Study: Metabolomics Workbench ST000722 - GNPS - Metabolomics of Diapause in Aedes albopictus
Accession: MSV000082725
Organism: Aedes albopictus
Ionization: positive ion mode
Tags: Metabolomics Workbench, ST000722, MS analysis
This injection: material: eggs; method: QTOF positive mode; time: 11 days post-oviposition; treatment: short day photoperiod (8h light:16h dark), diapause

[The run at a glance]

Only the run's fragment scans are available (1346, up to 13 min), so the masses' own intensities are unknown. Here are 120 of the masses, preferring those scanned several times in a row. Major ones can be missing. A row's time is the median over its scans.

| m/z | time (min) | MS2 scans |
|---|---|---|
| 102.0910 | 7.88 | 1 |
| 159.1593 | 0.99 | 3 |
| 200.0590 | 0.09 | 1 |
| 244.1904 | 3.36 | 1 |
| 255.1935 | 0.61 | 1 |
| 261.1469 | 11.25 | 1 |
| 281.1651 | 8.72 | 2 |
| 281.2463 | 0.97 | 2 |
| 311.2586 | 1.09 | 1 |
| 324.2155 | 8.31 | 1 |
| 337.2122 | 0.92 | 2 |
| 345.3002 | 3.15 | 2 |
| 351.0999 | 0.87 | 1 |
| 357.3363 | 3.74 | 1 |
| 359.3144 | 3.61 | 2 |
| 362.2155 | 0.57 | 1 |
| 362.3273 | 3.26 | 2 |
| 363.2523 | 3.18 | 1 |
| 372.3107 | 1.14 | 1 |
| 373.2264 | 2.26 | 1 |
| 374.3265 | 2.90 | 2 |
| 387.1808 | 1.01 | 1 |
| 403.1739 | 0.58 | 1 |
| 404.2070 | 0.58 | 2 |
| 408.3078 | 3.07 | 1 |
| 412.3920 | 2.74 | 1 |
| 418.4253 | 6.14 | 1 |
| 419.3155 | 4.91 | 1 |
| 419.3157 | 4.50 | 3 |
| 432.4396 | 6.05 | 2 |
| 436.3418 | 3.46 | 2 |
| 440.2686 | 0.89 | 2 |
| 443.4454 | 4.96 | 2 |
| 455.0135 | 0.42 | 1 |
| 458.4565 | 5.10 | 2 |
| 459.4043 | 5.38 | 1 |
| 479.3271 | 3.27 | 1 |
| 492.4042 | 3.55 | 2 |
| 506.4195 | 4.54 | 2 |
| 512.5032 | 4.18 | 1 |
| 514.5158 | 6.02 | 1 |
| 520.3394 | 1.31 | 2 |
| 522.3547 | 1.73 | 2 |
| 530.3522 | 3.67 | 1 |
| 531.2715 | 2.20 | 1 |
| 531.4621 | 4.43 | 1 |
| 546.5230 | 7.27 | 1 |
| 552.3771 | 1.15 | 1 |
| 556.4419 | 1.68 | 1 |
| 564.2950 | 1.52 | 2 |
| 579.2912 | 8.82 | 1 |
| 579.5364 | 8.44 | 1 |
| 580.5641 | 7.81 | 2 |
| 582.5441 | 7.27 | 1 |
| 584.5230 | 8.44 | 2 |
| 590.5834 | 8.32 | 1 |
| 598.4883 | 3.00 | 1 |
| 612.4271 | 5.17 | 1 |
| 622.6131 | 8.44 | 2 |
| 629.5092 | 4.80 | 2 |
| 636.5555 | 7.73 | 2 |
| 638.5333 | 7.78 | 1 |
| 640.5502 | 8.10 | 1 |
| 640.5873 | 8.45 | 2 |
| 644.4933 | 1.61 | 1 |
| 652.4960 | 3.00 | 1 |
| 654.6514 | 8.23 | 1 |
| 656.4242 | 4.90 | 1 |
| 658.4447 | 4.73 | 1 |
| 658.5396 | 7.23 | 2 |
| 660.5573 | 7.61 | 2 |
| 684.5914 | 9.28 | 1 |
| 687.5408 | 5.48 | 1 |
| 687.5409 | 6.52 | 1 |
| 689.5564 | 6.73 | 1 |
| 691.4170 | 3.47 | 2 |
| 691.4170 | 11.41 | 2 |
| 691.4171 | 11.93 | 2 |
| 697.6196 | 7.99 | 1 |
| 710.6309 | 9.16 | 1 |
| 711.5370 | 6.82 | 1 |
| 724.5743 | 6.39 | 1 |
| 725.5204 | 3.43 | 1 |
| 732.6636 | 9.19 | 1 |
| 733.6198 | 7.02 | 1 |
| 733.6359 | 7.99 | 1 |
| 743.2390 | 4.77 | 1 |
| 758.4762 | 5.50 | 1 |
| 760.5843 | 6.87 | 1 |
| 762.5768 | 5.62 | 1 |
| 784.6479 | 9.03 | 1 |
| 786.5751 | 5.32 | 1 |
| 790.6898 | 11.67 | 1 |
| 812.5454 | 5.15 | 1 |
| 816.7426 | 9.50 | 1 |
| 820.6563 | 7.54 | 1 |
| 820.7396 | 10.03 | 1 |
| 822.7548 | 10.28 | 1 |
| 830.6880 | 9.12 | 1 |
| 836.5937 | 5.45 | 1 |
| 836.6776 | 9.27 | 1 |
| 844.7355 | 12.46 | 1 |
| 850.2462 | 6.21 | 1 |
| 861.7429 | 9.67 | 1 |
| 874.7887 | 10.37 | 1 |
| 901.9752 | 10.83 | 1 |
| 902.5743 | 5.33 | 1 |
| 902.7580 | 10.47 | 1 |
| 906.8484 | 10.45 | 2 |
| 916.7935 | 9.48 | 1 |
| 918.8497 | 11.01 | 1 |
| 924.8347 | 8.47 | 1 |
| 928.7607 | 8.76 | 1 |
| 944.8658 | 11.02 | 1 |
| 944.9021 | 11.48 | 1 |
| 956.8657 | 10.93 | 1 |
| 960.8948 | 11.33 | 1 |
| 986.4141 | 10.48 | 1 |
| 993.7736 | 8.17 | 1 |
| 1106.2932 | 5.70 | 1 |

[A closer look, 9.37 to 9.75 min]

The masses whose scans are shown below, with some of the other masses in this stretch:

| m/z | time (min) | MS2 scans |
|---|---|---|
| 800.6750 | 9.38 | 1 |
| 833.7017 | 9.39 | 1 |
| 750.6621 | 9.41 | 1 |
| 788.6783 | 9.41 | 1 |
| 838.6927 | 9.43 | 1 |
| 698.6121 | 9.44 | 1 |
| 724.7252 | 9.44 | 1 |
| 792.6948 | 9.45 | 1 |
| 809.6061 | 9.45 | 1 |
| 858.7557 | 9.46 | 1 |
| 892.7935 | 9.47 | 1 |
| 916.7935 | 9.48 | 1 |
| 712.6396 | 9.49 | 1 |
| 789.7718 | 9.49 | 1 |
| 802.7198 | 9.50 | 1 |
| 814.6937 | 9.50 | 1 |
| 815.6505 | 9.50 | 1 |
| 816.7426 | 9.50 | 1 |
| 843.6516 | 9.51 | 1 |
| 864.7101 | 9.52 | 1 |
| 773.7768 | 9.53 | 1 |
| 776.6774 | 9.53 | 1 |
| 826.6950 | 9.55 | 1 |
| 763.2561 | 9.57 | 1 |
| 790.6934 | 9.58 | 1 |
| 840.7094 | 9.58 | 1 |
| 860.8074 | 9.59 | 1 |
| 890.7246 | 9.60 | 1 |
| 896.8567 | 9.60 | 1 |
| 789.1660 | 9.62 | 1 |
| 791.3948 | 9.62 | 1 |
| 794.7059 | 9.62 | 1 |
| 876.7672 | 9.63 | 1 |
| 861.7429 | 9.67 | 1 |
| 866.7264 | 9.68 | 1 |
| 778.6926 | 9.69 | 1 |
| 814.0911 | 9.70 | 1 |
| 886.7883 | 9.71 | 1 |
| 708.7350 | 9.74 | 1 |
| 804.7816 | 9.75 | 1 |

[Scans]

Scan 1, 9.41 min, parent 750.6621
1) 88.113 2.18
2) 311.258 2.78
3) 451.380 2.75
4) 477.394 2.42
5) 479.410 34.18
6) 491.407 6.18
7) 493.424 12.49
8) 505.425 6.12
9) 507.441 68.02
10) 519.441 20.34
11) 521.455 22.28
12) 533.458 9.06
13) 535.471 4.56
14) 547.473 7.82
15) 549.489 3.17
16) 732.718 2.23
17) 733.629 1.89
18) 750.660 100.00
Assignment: Level 3: TG 43:2 | C46H84O6 | [M+NH4]+.
Peak formulas, by exact mass:
  311.258: C19H35O3+
  451.380: C28H51O4+
  479.410: C30H55O4+
  491.407: C31H55O4+
  493.424: C31H57O4+
  505.425: C32H57O4+
  507.441: C32H59O4+
  519.441: C33H59O4+
  521.455: C33H61O4+
  533.458: C34H61O4+
  535.471: C34H63O4+
  547.473: C35H63O4+
  549.489: C35H65O4+
  750.660: C46H88NO6+ (precursor)

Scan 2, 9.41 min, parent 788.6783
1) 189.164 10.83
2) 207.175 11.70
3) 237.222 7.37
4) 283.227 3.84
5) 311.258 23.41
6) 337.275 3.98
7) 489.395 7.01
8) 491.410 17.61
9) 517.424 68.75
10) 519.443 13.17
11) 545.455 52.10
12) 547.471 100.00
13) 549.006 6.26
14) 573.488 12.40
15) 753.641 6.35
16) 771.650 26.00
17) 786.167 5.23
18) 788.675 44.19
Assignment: [M+NH4]+ of TG 46:4, C49H86O6 (rule-based lipid annotation). Sum composition; the individual chains are not resolved.
Peak formulas, by exact mass:
  189.164: C14H21+
  207.175: C14H23O+
  237.222: C16H29O+
  311.258: C19H35O3+
  489.395: C31H53O4+
  491.410: C31H55O4+
  517.424: C33H57O4+
  519.443: C33H59O4+
  545.455: C35H61O4+
  547.471: C35H63O4+
  573.488: C37H65O4+
  753.641: C49H85O5+ (H2O + NH3 lost)
  771.650: C49H87O6+ (NH3 lost)
  788.675: C49H90NO6+ (precursor)

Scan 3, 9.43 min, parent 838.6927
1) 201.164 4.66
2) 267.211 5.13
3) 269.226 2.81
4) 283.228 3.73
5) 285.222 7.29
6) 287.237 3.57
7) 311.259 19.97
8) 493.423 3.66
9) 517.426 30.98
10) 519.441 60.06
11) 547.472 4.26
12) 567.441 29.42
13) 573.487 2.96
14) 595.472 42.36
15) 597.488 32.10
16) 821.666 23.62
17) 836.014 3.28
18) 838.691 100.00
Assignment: Level 3: TG 50:7 | C53H88O6 | [M+NH4]+. Sum composition; the individual chains are not resolved.
Peak formulas, by exact mass:
  201.164: C15H21+
  267.211: C20H27+
  269.226: C20H29+
  283.228: C17H31O3+
  285.222: C20H29O+
  287.237: C20H31O+
  311.259: C19H35O3+
  493.423: C31H57O4+
  517.426: C33H57O4+
  519.441: C33H59O4+
  547.472: C35H63O4+
  567.441: C37H59O4+
  573.487: C37H65O4+
  595.472: C39H63O4+
  597.488: C39H65O4+
  821.666: C53H89O6+ (NH3 lost)
  838.691: C53H92NO6+ (precursor)

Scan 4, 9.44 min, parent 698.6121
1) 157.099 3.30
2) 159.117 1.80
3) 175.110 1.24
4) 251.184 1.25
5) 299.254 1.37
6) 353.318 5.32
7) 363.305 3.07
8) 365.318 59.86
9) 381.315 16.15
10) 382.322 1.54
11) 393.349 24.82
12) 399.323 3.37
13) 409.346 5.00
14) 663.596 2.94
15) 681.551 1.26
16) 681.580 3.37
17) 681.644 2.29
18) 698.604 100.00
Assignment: Ion C45H80NO4+, likely [M+NH4]+ of C45H76O4; structure open. Estimated probability 0.72. Likely class: Steroids and steroid derivatives.
Peak formulas, by exact mass:
  353.318: C26H41+
  363.305: C27H39+
  365.318: C27H41+
  381.315: C27H41O+
  393.349: C29H45+
  399.323: C27H43O2+
  409.346: C29H45O+
  681.580: C45H77O4+ (NH3 lost)
  698.604: C45H80NO4+ (precursor)
Candidates for C45H76O4 [M+NH4]+, with the chance of each:
  CCCCCCCCC=CCCCCCCCC(=O)OC1CCC2(C)C3CCC4(C)C(C(C)CCCC(C)C)CCC4C34C=CC2(C1)OO4 (in silico) (14%)
  CCCCCC=CCC=CCCCCCCCC(=O)OC1CCC2(C)C(=CC(OO)C3C2CCC2(C)C(C(C)CCCC(C)C)CCC32)C1 (6%)
  other (80%)

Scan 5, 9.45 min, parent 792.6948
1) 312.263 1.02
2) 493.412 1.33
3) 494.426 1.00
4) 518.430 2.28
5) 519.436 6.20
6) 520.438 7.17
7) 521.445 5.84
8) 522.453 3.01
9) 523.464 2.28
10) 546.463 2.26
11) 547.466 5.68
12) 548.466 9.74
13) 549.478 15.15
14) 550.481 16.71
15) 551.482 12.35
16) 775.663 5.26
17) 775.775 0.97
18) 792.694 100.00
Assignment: Best ion formula, uncertain: C49H92NO6+. The selected precursor is its M+2 isotope peak. Estimated probability 0.75.

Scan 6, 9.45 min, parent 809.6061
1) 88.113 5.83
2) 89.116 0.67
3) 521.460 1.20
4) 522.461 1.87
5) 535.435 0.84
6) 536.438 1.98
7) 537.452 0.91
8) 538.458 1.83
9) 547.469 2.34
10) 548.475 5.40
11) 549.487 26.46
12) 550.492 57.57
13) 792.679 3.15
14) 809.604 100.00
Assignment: Elutes with scan 2, and together they fit one molecule, C49H86O6, as [M+NH4]+ there and [M+K]+ here. So this ion is probably C49H86KO6+.
Peak formulas, by exact mass:
  547.469: C35H63O4+
  549.487: C35H65O4+
  809.604: C49H86KO6+ (precursor)

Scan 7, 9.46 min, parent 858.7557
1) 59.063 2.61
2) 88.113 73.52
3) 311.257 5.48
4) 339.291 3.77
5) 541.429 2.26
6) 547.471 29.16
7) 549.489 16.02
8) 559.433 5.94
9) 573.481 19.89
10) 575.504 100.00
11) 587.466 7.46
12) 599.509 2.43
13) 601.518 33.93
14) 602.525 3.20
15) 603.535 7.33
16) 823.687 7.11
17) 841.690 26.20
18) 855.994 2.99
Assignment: Composition C54H100NO6+; not identified further. Estimated probability 0.98.
Peak formulas, by exact mass:
  311.257: C19H35O3+
  547.471: C35H63O4+
  549.489: C35H65O4+
  559.433: C35H59O5+
  575.504: C37H67O4+
  587.466: C37H63O5+
  601.518: C39H69O4+
  603.535: C39H71O4+

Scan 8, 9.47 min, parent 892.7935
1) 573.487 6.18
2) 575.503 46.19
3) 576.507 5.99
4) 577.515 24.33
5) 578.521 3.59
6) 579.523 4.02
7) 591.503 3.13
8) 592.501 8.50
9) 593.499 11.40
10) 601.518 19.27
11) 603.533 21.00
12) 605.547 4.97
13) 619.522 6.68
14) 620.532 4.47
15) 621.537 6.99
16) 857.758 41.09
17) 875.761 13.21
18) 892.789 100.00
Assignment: Composition C55H106NO7+; not identified further. Estimated probability 0.99.
Peak formulas, by exact mass:
  575.503: C37H67O4+
  577.515: C37H69O4+
  592.501: C37H68O5+•
  593.499: C36H67NO5+•
  603.533: C39H71O4+
  605.547: C39H73O4+
  857.758: C55H101O6+ (H2O + NH3 lost)
  892.789: C55H106NO7+ (precursor)

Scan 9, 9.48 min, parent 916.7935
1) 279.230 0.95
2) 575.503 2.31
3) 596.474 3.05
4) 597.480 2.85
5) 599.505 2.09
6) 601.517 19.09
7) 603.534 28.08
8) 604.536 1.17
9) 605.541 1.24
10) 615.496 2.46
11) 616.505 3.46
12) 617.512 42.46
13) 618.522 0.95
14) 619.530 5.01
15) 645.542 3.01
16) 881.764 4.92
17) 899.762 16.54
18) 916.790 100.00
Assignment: Ion C57H106NO7+, likely [M+NH4]+ of C57H102O7; structure open. Estimated probability 0.97. Likely class: Glycerolipids.
Peak formulas, by exact mass:
  575.503: C37H67O4+
  599.505: C39H67O4+
  601.517: C39H69O4+
  603.534: C39H71O4+
  615.496: C39H67O5+
  617.512: C39H69O5+
  619.530: C39H71O5+
  645.542: C41H73O5+
  881.764: C57H101O6+ (H2O + NH3 lost)
  899.762: C57H103O7+ (NH3 lost)
  916.790: C57H106NO7+ (precursor)

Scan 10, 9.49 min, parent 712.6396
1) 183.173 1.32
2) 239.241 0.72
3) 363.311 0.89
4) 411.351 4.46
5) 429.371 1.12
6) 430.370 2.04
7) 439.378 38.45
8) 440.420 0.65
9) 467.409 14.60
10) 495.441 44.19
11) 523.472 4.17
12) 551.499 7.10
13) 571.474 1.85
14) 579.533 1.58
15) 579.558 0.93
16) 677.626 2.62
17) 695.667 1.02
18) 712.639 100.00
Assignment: Best ion formula, uncertain: C43H86NO6+.
Peak formulas, by exact mass:
  439.378: C27H51O4+
  467.409: C29H55O4+
  495.441: C31H59O4+
  523.472: C33H63O4+ (C10H23NO2 lost)
  551.499: C35H67O4+ (C8H19NO2 lost)
  712.639: C43H86NO6+ (precursor)

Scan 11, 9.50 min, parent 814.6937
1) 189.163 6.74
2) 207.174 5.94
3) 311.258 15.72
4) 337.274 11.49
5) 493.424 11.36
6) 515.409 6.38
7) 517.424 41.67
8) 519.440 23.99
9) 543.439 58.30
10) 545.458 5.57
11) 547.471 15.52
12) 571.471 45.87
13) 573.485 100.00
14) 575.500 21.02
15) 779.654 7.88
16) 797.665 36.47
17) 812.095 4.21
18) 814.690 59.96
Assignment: triacylglycerol; TG 48:5; C51H88O6; [M+NH4]+.
Peak formulas, by exact mass:
  189.163: C14H21+
  207.174: C14H23O+
  311.258: C19H35O3+
  337.274: C21H37O3+
  493.424: C31H57O4+
  515.409: C33H55O4+
  517.424: C33H57O4+
  519.440: C33H59O4+
  543.439: C35H59O4+
  545.458: C35H61O4+
  547.471: C35H63O4+
  571.471: C37H63O4+
  573.485: C37H65O4+
  575.500: C37H67O4+
  779.654: C51H87O5+ (H2O + NH3 lost)
  797.665: C51H89O6+ (NH3 lost)
  814.690: C51H92NO6+ (precursor)

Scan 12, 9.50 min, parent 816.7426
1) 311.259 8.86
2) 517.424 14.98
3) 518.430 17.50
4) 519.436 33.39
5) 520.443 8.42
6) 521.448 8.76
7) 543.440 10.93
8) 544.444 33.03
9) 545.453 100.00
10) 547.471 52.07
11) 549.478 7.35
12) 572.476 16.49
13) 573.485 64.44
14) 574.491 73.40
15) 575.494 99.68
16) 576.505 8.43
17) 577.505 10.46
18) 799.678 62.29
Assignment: Best ion formula, uncertain: C52H98NO5+.
Peak formulas, by exact mass:
  311.259: C19H35O3+
  517.424: C33H57O4+
  518.430: C33H58O4+•
  519.436: C33H59O4+
  544.444: C35H60O4+•
  545.453: C35H61O4+
  547.471: C35H63O4+
  572.476: C37H64O4+•
  573.485: C37H65O4+
  574.491: C37H66O4+•
  577.505: C36H67NO4+•

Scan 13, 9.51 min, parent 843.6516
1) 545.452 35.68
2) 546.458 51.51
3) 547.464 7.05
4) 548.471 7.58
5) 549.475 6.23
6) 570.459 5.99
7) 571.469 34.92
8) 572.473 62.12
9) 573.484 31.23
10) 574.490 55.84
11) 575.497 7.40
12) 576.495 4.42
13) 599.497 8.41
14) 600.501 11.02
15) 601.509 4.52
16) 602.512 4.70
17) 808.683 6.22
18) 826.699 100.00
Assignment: Best ion formula, uncertain: C53H88NaO6+. Another ion of the same compound would help confirm this. Estimated probability 0.73.
Peak formulas, by exact mass:
  575.497: C35H68NaO4+
  599.497: C37H68NaO4+

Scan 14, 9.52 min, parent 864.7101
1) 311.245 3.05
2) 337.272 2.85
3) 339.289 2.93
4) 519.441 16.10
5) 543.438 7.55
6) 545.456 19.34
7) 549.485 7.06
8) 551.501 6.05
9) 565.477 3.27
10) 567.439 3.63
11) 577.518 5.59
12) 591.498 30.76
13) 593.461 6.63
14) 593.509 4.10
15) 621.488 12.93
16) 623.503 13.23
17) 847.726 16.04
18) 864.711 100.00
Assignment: Composition C55H94NO6+; not identified further. Estimated probability 0.97.
Peak formulas, by exact mass:
  337.272: C21H37O3+
  339.289: C21H39O3+
  519.441: C33H59O4+
  543.438: C35H59O4+
  545.456: C35H61O4+
  549.485: C35H65O4+
  551.501: C35H67O4+
  567.439: C37H59O4+
  577.518: C37H69O4+
  591.498: C37H67O5+
  593.461: C35H63NO6+•
  593.509: C37H69O5+
  621.488: C41H65O4+
  623.503: C41H67O4+
  864.711: C55H94NO6+ (precursor)

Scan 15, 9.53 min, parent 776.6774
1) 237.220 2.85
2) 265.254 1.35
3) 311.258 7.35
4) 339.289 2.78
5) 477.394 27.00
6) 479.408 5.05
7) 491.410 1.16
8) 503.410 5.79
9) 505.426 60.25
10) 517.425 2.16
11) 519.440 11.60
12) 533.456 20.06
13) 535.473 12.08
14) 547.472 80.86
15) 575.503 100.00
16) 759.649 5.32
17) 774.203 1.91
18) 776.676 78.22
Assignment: triacylglycerol; TG 45:3; C48H86O6; [M+NH4]+.
Peak formulas, by exact mass:
  311.258: C19H35O3+
  477.394: C30H53O4+
  479.408: C30H55O4+
  503.410: C32H55O4+
  505.426: C32H57O4+
  519.440: C33H59O4+
  533.456: C34H61O4+
  535.473: C34H63O4+
  547.472: C35H63O4+
  575.503: C37H67O4+
  759.649: C48H87O6+ (NH3 lost)
  776.676: C48H90NO6+ (precursor)

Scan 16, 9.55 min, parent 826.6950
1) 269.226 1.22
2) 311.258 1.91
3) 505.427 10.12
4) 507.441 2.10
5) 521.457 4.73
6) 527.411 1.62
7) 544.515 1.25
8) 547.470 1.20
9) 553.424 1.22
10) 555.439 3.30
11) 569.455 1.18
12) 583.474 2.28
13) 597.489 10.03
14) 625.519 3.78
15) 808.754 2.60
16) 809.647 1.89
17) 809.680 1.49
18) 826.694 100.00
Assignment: Composition C52H92NO6+; not identified further. Estimated probability 0.92.
Peak formulas, by exact mass:
  269.226: C20H29+
  311.258: C19H35O3+
  507.441: C32H59O4+
  521.457: C33H61O4+
  527.411: C34H55O4+
  547.470: C35H63O4+
  553.424: C36H57O4+
  555.439: C36H59O4+
  569.455: C37H61O4+
  583.474: C38H63O4+
  597.489: C39H65O4+
  625.519: C41H69O4+
  826.694: C52H92NO6+ (precursor)

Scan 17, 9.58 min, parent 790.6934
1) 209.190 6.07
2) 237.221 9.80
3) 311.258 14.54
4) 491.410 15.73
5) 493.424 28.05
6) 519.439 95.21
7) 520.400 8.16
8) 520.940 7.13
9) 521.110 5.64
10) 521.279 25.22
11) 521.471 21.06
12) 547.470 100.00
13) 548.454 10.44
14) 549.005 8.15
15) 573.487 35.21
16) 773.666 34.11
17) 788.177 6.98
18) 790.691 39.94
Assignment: Level 3: TG 46:3 | C49H88O6 | [M+NH4]+.
Peak formulas, by exact mass:
  209.190: C14H25O+
  237.221: C16H29O+
  311.258: C19H35O3+
  491.410: C31H55O4+
  493.424: C31H57O4+
  519.439: C33H59O4+
  520.400: C31H54NO5+
  547.470: C35H63O4+
  573.487: C37H65O4+
  773.666: C49H89O6+ (NH3 lost)
  790.691: C49H92NO6+ (precursor)

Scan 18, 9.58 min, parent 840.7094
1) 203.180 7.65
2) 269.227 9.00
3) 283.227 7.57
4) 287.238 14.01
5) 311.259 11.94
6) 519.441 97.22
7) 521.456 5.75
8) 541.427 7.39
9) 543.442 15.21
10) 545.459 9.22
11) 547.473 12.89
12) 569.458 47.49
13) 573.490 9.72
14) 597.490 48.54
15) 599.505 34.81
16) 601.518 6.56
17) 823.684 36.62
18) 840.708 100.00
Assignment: [M+NH4]+ of TG 50:6, C53H90O6 (rule-based lipid annotation).
Peak formulas, by exact mass:
  203.180: C15H23+
  269.227: C20H29+
  283.227: C17H31O3+
  287.238: C20H31O+
  311.259: C19H35O3+
  519.441: C33H59O4+
  521.456: C33H61O4+
  541.427: C35H57O4+
  543.442: C35H59O4+
  545.459: C35H61O4+
  569.458: C37H61O4+
  573.490: C37H65O4+
  597.490: C39H65O4+
  599.505: C39H67O4+
  601.518: C39H69O4+
  823.684: C53H91O6+ (NH3 lost)
  840.708: C53H94NO6+ (precursor)

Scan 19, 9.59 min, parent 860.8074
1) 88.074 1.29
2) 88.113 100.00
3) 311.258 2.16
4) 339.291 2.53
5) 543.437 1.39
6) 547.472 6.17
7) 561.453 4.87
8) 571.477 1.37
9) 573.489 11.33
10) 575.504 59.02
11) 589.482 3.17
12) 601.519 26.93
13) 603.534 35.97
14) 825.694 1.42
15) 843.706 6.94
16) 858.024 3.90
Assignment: Composition C55H106NO5+; not identified further. Estimated probability 1.00.
Peak formulas, by exact mass:
  547.472: C35H63O4+
  575.504: C37H67O4+
  603.534: C39H71O4+

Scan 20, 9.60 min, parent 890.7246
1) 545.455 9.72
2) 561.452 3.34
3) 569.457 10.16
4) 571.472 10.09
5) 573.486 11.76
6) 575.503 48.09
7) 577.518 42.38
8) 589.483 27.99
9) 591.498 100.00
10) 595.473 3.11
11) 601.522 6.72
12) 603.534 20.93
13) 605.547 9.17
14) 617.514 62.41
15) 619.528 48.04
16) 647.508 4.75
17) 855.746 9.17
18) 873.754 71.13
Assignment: Best ion formula, uncertain: C57H96NO6+.
Peak formulas, by exact mass:
  545.455: C35H61O4+
  569.457: C37H61O4+
  571.472: C37H63O4+
  573.486: C37H65O4+
  575.503: C37H67O4+
  577.518: C37H69O4+
  589.483: C37H65O5+
  591.498: C37H67O5+
  603.534: C39H71O4+
  605.547: C39H73O4+
  617.514: C39H69O5+
  619.528: C39H71O5+

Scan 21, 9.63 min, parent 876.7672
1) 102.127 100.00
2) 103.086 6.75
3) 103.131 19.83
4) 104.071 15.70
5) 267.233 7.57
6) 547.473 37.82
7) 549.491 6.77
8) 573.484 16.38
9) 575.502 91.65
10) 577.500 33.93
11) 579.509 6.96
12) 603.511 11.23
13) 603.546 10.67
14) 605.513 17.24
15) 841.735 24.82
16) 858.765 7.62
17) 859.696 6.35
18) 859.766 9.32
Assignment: Low-mass fragments fit 104.071 C4H10NO2+, 103.086 C4H11N2O+, 102.127 C6H16N+.

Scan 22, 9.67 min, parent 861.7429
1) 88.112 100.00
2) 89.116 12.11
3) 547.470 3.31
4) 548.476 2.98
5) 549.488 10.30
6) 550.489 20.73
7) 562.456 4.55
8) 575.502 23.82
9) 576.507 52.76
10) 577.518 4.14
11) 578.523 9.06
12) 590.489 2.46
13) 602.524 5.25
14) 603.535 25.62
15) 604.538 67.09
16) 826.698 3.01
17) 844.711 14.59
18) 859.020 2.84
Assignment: Best ion formula, uncertain: C53H98NO7+. The selected precursor is its M+1 isotope peak. Estimated probability 0.79.

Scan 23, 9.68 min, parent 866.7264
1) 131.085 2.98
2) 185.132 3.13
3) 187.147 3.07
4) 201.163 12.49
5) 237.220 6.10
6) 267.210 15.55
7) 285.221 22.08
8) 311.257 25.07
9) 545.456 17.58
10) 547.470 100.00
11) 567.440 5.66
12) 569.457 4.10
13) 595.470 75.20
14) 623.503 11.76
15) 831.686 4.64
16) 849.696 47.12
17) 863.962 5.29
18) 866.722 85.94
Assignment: Lipid: TG 52:7 (C55H92O6, [M+NH4]+).
Peak formulas, by exact mass:
  201.163: C15H21+
  237.220: C16H29O+
  267.210: C20H27+
  285.221: C20H29O+
  311.257: C19H35O3+
  545.456: C35H61O4+
  547.470: C35H63O4+
  567.440: C37H59O4+
  569.457: C37H61O4+
  595.470: C39H63O4+
  623.503: C41H67O4+
  831.686: C55H91O5+ (H2O + NH3 lost)
  849.696: C55H93O6+ (NH3 lost)
  866.722: C55H96NO6+ (precursor)

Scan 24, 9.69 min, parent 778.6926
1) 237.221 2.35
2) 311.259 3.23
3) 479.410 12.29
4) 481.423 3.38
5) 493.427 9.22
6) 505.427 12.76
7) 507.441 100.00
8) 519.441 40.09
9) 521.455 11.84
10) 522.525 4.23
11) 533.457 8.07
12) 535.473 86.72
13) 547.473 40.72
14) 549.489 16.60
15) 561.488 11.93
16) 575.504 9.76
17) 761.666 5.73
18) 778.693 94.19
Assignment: Level 3: TG 45:2 | C48H88O6 | [M+NH4]+.
Peak formulas, by exact mass:
  479.410: C30H55O4+
  493.427: C31H57O4+
  505.427: C32H57O4+
  507.441: C32H59O4+
  519.441: C33H59O4+
  521.455: C33H61O4+
  522.525: C34H68NO2+
  533.457: C34H61O4+
  535.473: C34H63O4+
  547.473: C35H63O4+
  549.489: C35H65O4+
  561.488: C36H65O4+
  575.504: C37H67O4+
  761.666: C48H89O6+ (NH3 lost)
  778.693: C48H92NO6+ (precursor)

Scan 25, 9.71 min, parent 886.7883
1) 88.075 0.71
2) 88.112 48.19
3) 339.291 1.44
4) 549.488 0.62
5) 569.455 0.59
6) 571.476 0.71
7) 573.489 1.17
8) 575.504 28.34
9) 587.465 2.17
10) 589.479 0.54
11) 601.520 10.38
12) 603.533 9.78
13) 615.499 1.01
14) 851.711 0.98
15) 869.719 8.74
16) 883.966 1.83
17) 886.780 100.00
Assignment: Composition C56H104NO6+; not identified further. Estimated probability 0.96. Likely class: Glycerolipids.
Peak formulas, by exact mass:
  575.504: C37H67O4+
  587.465: C37H63O5+
  601.520: C39H69O4+
  603.533: C39H71O4+
  886.780: C56H104NO6+ (precursor)

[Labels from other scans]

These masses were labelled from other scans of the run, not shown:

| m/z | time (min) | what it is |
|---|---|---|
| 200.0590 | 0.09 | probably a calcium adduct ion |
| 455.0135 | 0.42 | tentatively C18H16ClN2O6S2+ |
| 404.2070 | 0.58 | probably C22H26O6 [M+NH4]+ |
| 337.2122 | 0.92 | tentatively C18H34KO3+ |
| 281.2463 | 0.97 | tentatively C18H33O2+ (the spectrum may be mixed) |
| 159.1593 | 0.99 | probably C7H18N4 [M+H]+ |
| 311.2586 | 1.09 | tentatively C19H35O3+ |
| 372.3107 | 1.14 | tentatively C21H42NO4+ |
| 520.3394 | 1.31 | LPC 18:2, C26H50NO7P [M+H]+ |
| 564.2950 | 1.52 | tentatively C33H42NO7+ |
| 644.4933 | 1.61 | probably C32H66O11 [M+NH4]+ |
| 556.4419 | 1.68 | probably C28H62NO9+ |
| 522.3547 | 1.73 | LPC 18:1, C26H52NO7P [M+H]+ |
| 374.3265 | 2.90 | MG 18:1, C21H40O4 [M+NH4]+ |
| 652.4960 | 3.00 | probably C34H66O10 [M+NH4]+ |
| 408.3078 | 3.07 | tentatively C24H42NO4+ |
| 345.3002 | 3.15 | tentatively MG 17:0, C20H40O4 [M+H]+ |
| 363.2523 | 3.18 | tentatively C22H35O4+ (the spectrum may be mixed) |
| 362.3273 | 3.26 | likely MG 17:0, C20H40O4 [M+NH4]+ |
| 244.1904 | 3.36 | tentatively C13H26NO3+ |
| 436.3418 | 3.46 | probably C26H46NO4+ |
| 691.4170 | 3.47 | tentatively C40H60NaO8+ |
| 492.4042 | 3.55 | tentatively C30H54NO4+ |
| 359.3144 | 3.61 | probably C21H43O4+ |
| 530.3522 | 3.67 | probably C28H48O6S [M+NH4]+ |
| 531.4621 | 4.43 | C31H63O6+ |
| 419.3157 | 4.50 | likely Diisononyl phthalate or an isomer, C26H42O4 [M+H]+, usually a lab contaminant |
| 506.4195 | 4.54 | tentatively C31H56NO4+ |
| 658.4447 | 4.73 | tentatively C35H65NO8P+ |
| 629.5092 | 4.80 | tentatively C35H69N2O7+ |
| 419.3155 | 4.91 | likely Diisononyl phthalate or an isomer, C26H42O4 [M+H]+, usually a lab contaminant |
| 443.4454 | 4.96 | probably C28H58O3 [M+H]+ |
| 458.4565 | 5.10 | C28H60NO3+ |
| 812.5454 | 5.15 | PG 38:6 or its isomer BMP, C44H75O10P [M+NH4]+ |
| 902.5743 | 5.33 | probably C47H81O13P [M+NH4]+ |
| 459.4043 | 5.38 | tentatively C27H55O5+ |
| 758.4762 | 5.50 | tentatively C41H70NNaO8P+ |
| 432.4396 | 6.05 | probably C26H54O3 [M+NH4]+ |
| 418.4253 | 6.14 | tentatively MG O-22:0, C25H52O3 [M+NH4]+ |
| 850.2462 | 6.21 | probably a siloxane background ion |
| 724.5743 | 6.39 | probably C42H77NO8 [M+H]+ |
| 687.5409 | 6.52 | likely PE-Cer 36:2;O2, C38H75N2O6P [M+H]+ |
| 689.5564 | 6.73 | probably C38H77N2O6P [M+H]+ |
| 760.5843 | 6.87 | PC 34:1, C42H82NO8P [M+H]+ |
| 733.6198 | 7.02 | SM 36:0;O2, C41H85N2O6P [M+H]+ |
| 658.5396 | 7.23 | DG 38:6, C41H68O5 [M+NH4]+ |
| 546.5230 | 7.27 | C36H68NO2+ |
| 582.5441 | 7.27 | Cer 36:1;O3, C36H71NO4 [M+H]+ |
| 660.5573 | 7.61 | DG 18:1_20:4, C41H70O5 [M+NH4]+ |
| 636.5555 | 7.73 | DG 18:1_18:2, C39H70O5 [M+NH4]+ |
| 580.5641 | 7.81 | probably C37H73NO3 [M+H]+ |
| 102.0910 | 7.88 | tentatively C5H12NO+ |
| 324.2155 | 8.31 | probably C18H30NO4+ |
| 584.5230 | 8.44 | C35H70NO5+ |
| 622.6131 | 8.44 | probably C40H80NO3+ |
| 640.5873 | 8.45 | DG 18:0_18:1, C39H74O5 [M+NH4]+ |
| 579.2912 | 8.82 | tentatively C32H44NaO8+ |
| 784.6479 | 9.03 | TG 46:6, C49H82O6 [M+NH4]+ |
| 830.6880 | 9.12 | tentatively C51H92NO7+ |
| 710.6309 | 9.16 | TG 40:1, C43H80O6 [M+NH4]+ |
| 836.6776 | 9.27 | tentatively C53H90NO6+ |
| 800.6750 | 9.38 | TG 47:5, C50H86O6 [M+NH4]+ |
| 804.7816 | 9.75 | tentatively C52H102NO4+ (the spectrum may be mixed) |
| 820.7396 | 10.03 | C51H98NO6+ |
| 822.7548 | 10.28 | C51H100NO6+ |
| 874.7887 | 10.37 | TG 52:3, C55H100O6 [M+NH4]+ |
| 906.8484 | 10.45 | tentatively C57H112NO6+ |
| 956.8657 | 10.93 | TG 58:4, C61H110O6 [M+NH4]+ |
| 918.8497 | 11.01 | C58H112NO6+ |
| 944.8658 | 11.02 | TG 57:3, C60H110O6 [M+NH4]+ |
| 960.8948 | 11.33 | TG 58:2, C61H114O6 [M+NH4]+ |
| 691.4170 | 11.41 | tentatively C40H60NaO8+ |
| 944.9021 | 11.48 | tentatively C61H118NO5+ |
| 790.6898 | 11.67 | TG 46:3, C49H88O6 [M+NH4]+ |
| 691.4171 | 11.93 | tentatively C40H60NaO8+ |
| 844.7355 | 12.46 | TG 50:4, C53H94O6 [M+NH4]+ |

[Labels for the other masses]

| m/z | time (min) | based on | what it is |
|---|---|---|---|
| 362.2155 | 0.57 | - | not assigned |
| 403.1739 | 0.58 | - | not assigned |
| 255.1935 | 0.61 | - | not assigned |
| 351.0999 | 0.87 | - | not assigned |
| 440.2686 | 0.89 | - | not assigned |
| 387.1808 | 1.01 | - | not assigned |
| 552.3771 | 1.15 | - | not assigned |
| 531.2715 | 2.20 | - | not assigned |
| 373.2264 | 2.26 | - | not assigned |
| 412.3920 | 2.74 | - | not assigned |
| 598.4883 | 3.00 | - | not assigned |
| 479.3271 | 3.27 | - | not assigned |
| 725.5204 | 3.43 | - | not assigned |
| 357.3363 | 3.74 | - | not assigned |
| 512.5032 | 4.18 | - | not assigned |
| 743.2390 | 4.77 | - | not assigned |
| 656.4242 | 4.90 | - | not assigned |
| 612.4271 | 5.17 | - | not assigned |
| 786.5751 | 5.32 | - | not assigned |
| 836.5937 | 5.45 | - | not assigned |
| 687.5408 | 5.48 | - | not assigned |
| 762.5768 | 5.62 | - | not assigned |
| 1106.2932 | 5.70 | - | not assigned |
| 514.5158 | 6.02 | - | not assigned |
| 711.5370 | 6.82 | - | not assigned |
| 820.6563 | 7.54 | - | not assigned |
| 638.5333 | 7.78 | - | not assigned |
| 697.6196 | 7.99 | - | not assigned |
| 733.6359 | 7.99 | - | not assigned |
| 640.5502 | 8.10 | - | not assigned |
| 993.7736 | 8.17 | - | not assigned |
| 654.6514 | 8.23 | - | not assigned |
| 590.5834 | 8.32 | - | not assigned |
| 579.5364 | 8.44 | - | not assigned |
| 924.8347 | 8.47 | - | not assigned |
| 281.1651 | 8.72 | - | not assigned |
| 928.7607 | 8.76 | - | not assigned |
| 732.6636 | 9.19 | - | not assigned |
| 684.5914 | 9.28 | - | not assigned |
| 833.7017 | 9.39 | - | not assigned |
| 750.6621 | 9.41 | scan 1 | TG 43:2, C46H84O6 [M+NH4]+ |
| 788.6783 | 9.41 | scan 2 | TG 46:4, C49H86O6 [M+NH4]+ |
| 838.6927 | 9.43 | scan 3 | TG 50:7, C53H88O6 [M+NH4]+ |
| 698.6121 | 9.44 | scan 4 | probably C45H76O4 [M+NH4]+ |
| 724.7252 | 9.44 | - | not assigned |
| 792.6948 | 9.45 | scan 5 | perhaps an isotope peak of C49H92NO6+ |
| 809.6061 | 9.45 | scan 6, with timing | probably [M+K]+ of the molecule that gives 788.6783 (TG 46:4) |
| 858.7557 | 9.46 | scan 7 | C54H100NO6+ |
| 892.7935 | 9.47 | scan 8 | C55H106NO7+ |
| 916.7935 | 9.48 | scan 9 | probably C57H102O7 [M+NH4]+ |
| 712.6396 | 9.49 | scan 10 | tentatively C43H86NO6+ |
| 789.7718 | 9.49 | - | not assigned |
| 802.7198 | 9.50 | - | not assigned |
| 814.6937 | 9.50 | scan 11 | TG 48:5, C51H88O6 [M+NH4]+ |
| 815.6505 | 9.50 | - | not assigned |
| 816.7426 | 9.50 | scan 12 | tentatively C52H98NO5+ |
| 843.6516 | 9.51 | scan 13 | tentatively C53H88NaO6+ |
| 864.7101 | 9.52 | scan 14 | C55H94NO6+ |
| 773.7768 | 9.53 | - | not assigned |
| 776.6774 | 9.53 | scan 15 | TG 45:3, C48H86O6 [M+NH4]+ |
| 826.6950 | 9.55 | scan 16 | C52H92NO6+ |
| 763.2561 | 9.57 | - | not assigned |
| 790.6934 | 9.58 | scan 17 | TG 46:3, C49H88O6 [M+NH4]+ |
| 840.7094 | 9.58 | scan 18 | TG 50:6, C53H90O6 [M+NH4]+ |
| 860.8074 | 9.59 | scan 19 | C55H106NO5+ |
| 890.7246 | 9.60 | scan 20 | tentatively C57H96NO6+ |
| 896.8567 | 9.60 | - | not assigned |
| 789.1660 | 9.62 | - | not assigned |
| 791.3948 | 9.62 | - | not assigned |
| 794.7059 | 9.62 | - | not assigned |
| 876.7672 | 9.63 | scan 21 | not assigned |
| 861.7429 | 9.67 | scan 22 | perhaps an isotope peak of C53H98NO7+ |
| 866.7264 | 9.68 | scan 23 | TG 52:7, C55H92O6 [M+NH4]+ |
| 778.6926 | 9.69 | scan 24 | TG 45:2, C48H88O6 [M+NH4]+ |
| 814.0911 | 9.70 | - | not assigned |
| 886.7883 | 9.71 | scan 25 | C56H104NO6+ |
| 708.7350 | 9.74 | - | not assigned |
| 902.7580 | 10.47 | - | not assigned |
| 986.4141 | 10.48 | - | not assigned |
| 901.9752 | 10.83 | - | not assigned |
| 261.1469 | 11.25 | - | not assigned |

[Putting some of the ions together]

- At 9.41 min, 2 masses probably come from one molecule, TG 46:4 (C49H86O6): 788.6783 [M+NH4]+ and 809.6061 [M+K]+.